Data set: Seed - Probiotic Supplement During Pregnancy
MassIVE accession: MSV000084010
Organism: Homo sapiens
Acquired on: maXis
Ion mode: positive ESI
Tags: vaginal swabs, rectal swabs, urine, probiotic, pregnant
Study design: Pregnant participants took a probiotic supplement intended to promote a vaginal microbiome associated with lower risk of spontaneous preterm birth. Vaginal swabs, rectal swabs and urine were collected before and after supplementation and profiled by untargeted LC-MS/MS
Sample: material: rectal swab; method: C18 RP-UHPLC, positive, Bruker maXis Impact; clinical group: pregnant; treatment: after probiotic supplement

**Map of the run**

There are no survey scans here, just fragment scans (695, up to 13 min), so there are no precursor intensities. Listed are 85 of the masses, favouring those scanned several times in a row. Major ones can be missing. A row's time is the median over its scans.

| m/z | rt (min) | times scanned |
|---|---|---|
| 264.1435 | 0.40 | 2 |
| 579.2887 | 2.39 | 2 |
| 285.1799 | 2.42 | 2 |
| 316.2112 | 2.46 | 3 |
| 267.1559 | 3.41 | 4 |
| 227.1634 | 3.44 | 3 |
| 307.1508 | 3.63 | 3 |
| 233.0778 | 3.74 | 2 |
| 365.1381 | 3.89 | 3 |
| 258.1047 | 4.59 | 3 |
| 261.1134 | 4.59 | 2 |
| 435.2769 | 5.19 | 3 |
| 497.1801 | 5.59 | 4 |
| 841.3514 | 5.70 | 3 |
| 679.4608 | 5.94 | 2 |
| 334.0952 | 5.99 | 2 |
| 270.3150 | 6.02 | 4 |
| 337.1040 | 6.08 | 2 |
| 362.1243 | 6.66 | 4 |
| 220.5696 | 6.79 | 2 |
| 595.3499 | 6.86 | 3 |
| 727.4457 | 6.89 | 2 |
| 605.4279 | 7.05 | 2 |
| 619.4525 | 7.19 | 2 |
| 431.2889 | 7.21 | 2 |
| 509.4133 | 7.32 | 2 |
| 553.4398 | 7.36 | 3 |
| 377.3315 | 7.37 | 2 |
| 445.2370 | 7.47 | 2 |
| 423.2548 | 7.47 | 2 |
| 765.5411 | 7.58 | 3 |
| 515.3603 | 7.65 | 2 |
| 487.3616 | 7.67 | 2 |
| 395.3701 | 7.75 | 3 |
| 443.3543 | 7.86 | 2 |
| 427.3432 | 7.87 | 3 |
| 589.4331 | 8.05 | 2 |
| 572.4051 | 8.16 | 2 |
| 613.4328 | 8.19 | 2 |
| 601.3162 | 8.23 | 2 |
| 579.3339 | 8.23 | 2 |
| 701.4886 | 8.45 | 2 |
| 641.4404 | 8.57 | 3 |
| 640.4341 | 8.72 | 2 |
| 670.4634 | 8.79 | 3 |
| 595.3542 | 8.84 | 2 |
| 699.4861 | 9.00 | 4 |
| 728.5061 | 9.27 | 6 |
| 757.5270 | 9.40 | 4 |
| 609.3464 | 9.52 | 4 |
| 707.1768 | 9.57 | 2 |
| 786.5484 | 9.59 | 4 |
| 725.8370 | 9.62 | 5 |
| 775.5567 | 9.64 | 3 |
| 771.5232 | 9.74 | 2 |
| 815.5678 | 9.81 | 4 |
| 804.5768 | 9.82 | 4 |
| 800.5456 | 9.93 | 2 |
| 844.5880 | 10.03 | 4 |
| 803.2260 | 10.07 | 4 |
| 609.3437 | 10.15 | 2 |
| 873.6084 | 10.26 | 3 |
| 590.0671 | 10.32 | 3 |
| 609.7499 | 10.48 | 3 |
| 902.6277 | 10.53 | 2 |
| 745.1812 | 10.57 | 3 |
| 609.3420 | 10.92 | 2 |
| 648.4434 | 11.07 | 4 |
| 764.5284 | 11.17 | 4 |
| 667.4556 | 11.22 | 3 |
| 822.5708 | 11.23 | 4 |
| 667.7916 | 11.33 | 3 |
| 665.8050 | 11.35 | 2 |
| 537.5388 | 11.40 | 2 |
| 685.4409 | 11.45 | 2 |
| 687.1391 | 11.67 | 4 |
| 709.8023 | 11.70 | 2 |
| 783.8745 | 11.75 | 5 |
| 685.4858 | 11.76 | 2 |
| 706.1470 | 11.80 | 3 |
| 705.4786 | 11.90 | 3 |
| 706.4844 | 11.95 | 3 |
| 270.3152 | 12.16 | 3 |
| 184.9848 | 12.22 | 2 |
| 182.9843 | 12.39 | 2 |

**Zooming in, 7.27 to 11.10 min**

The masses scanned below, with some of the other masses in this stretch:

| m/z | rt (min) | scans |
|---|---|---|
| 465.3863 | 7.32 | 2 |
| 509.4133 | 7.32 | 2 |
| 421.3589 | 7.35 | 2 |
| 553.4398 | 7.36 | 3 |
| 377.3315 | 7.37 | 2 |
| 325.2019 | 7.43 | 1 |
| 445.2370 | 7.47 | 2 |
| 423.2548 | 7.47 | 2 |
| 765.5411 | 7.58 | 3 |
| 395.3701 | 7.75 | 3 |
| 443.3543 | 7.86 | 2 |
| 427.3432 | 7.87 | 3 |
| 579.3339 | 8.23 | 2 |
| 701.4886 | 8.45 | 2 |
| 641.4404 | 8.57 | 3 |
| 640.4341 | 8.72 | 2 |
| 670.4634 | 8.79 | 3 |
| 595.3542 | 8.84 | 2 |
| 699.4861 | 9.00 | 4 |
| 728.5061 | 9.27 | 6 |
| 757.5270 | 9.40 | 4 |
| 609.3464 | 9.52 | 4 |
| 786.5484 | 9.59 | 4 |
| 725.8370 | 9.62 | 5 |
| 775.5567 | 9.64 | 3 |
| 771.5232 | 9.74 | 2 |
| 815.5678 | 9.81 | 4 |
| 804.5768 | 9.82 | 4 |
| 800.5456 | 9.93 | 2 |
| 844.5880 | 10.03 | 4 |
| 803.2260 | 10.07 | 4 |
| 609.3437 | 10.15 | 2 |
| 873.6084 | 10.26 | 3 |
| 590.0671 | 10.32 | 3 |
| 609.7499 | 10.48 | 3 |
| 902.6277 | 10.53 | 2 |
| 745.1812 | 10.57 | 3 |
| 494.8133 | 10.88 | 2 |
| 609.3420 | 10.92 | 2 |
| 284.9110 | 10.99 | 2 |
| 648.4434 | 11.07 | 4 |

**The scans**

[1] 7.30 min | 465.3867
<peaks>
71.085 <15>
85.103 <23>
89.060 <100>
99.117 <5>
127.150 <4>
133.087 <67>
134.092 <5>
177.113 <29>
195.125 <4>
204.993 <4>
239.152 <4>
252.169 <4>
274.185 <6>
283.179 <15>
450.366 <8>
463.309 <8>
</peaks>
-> Low-mass fragments fit 99.117 C7H15+, 89.060 C4H9O2+, 85.103 C6H13+, 71.085 C5H11+. Commonly read as 89.060 (polyethylene glycol unit), though other structures fit.

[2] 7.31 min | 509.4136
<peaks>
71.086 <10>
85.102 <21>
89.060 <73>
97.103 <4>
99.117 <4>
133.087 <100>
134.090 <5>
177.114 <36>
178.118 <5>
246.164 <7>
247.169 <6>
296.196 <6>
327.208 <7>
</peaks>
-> Low-mass fragments fit 89.060 C4H9O2+, 85.102 C6H13+, 71.086 C5H11+. Commonly read as 89.060 (polyethylene glycol unit), though other structures fit.

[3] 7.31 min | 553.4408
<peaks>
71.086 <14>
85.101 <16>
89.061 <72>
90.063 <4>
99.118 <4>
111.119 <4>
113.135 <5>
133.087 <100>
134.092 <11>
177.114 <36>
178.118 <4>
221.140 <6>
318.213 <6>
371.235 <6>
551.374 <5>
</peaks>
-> Low-mass fragments fit 89.061 C4H9O2+, 85.101 C6H13+, 71.086 C5H11+. Commonly read as 89.061 (polyethylene glycol unit), though other structures fit.

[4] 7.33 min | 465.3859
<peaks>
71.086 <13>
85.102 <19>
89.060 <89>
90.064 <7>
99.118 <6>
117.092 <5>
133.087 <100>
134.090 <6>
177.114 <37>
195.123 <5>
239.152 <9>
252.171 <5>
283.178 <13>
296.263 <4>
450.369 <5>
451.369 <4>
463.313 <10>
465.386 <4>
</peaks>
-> [M+H]+ of C25H52O7; a weak lead is CCCCCCCCCCCCCOCCOCCOCCOCCOCCOCCO or something close to it. (p = 0.50).
Peaks:
451.369 = C24H51O7+ (CH2 lost)
283.178 = C12H27O7+ (C13H26 lost)
195.123 = C8H19O5+
117.092 = C6H13O2+
99.118 = C7H15+
85.102 = C6H13+
71.086 = C5H11+
Ranked candidates for C25H52O7 [M+H]+:
42% CCCCCCCCCCCCCOCCOCCOCCOCCOCCOCCO
5% CC(C)CCCCCCCCCCOCCOCCOCCOCCOCCOCCO
53% other

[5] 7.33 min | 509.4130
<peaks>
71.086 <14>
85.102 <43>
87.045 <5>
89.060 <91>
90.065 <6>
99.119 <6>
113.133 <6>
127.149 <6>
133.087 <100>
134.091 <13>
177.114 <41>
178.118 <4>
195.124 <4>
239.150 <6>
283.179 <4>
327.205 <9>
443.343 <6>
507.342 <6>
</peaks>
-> Low-mass fragments fit 127.149 C9H19+, 113.133 C8H17+, 99.119 C7H15+, 89.060 C4H9O2+, 85.102 C6H13+, 71.086 C5H11+. Commonly read as 89.060 (polyethylene glycol unit), though other structures fit.

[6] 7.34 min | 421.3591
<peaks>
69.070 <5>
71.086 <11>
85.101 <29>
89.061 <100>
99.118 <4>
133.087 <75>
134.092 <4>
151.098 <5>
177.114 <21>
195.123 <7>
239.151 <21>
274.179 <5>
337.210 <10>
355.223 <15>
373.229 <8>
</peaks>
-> Low-mass fragments fit 89.061 C4H9O2+, 85.101 C6H13+, 71.086 C5H11+, 69.070 C5H9+. Commonly read as 89.061 (polyethylene glycol unit), though other structures fit.

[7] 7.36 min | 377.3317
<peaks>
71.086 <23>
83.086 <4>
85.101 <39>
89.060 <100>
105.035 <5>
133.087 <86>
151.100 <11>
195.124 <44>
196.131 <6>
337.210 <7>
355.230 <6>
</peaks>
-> Tentative composition C21H45O5+. A better scan would help confirm this. (p = 0.72).
Peaks:
195.124 = C8H19O5+ (C13H26 lost)
85.101 = C6H13+
83.086 = C6H11+
71.086 = C5H11+
Ranked candidates for C21H44O5 [M+H]+:
28% 2-[2-[2-(2-tridecoxyethoxy)ethoxy]ethoxy]ethanol, CCCCCCCCCCCCCOCCOCCOCCOCCO
72% other

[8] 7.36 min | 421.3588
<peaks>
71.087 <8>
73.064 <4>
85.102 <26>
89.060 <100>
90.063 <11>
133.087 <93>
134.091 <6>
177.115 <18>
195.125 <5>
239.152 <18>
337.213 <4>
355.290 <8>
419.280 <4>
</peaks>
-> Low-mass fragments fit 89.060 C4H9O2+, 85.102 C6H13+, 71.087 C5H11+. Commonly read as 89.060 (polyethylene glycol unit), though other structures fit.

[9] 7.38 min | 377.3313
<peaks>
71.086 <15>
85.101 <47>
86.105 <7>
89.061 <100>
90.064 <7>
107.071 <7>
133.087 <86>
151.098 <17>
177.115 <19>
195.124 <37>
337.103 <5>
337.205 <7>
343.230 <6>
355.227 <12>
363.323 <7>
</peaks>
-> Tentative composition C21H45O5+. A better scan would help confirm this. (p = 0.72).
Peaks:
195.124 = C8H19O5+ (C13H26 lost)
151.098 = C6H15O4+
107.071 = C4H11O3+
85.101 = C6H13+
71.086 = C5H11+
Ranked candidates for C21H44O5 [M+H]+:
28% 2-[2-[2-(2-tridecoxyethoxy)ethoxy]ethoxy]ethanol, CCCCCCCCCCCCCOCCOCCOCCOCCO
72% other

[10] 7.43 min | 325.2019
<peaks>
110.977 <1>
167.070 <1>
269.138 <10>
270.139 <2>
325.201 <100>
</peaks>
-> C16H30NaO5+; most likely C16H30O5 as [M+Na]+. No structure assigned. This ion alone may not settle the call. (p = 0.75).
Peaks:
325.201 = C16H30NaO5+ precursor
269.138 = C12H22NaO5+ (C4H8 lost)

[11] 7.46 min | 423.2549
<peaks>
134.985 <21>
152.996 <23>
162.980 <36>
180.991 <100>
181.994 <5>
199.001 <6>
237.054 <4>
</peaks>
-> [M+H]+ of C20H39O7P; best candidate, uncertain: dibutyl 2-dibutoxyphosphorylbutanedioate, CCCCOC(=O)CC(C(=O)OCCCC)P(=O)(OCCCC)OCCCC. A better scan would help confirm this. (p = 0.58).
Peaks:
237.054 = C8H14O6P+ (C12H26O lost)
180.991 = C4H6O6P+
162.980 = C4H4O5P+
152.996 = C3H6O5P+
134.985 = C3H4O4P+
Ranked candidates for C20H39O7P [M+H]+:
58% dibutyl 2-dibutoxyphosphorylbutanedioate, CCCCOC(=O)CC(C(=O)OCCCC)P(=O)(OCCCC)OCCCC
42% other

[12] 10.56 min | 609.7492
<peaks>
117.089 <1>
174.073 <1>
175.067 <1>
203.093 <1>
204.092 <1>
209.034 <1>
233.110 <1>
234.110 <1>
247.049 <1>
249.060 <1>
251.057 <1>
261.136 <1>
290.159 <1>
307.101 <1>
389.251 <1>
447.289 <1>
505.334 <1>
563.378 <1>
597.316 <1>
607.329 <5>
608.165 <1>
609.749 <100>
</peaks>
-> Likely siloxane background ion. A better scan would help confirm this. (p = 0.93)

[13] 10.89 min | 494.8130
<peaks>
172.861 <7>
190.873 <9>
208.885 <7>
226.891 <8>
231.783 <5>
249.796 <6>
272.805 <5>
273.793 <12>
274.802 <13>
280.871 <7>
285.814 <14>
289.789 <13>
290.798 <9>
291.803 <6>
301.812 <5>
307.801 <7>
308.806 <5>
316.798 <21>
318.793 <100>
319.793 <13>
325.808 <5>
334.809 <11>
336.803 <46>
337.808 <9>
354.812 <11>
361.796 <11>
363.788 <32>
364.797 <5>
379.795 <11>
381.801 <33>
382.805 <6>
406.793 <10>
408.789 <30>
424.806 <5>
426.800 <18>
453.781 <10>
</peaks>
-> Likely inorganic or metal-containing ion. (p = 0.80)

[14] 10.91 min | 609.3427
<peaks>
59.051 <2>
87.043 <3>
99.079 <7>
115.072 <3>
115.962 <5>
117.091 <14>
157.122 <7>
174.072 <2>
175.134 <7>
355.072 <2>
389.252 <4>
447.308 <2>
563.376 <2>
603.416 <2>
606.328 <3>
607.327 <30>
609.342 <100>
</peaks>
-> Likely siloxane background ion. A better scan would help confirm this. (p = 0.92)

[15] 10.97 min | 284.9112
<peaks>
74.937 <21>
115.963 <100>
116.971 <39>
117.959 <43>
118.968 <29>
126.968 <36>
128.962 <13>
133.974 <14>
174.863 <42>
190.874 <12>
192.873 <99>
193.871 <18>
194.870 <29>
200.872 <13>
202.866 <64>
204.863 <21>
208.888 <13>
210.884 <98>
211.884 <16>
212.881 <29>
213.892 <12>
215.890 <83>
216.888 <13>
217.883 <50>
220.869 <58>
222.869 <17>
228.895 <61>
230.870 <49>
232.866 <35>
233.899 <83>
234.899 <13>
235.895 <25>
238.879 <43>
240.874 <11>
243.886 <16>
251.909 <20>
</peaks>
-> Likely inorganic or metal-containing ion. (p = 0.80)

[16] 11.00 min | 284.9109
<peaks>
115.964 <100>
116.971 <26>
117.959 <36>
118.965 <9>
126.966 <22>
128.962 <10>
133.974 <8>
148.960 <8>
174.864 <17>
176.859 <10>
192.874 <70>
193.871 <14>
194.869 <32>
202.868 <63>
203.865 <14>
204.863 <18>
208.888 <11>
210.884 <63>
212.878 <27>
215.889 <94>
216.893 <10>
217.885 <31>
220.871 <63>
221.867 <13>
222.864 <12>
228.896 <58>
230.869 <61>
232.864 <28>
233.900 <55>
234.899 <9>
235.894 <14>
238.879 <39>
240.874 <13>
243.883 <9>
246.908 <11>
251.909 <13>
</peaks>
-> Likely inorganic or metal-containing ion. (p = 0.80)

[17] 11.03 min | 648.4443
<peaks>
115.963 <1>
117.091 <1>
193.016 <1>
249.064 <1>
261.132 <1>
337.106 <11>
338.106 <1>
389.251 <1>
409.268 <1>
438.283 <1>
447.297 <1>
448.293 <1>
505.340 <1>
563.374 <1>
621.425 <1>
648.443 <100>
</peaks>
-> Formula candidates: C35H63NNaO8+, score 0.09.

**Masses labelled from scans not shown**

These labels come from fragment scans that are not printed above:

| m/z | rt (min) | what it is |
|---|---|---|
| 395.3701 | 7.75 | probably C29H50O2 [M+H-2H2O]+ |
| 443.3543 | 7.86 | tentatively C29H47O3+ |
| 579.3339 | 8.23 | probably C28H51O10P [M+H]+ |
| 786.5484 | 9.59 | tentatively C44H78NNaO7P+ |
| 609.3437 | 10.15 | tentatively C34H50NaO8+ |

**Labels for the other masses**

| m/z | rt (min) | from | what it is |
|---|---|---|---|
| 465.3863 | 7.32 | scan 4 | tentatively CCCCCCCCCCCCCOCCOCCOCCOCCOCCOCCO or an isomer, C25H52O7 [M+H]+, usually a lab contaminant |
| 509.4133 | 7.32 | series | likely a PEG-type polymer or detergent, in a series 44.026 Da apart in neutral mass |
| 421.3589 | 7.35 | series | likely a PEG-type polymer or detergent, in a series 44.026 Da apart in neutral mass |
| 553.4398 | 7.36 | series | likely a PEG-type polymer or detergent, in a series 44.026 Da apart in neutral mass |
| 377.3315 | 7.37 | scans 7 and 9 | tentatively C21H45O5+, in a PEG-type series, so probably a contaminant |
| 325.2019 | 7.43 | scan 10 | probably C16H30O5 [M+Na]+ |
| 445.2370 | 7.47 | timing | probably [M+Na]+ of the molecule that gives 423.2548 (tentatively dibutyl 2-dibutoxyphosphorylbutanedioate), usually a lab contaminant |
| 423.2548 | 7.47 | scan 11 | tentatively dibutyl 2-dibutoxyphosphorylbutanedioate, C20H39O7P [M+H]+, usually a lab contaminant |
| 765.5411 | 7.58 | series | likely a PEG-type polymer or detergent, in a series 44.026 Da apart in neutral mass |
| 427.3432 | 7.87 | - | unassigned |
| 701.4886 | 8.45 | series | likely a PEG-type polymer or detergent, in a series 44.026 Da apart in neutral mass |
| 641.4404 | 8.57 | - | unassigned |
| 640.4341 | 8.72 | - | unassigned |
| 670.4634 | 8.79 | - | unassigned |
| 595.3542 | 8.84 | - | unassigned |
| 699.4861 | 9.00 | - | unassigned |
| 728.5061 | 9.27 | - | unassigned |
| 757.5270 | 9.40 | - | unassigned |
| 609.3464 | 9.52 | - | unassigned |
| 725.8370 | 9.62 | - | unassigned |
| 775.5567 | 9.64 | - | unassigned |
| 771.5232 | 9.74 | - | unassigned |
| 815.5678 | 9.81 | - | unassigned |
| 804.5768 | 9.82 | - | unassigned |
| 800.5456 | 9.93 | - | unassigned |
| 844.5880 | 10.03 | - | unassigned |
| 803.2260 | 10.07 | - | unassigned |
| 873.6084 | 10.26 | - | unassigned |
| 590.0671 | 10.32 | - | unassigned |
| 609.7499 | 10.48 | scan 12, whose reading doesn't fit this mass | unassigned |
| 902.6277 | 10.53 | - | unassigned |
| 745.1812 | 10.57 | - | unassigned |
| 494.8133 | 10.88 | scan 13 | probably an inorganic or metal-containing ion |
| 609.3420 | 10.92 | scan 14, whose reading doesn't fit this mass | unassigned |
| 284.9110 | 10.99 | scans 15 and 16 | probably an inorganic or metal-containing ion |
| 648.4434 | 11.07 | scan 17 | unassigned |

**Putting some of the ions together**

- At 7.47 min, 2 masses probably come from one molecule, tentatively dibutyl 2-dibutoxyphosphorylbutanedioate (C20H39O7P), usually a lab contaminant: 423.2548 [M+H]+ and 445.2370 [M+Na]+.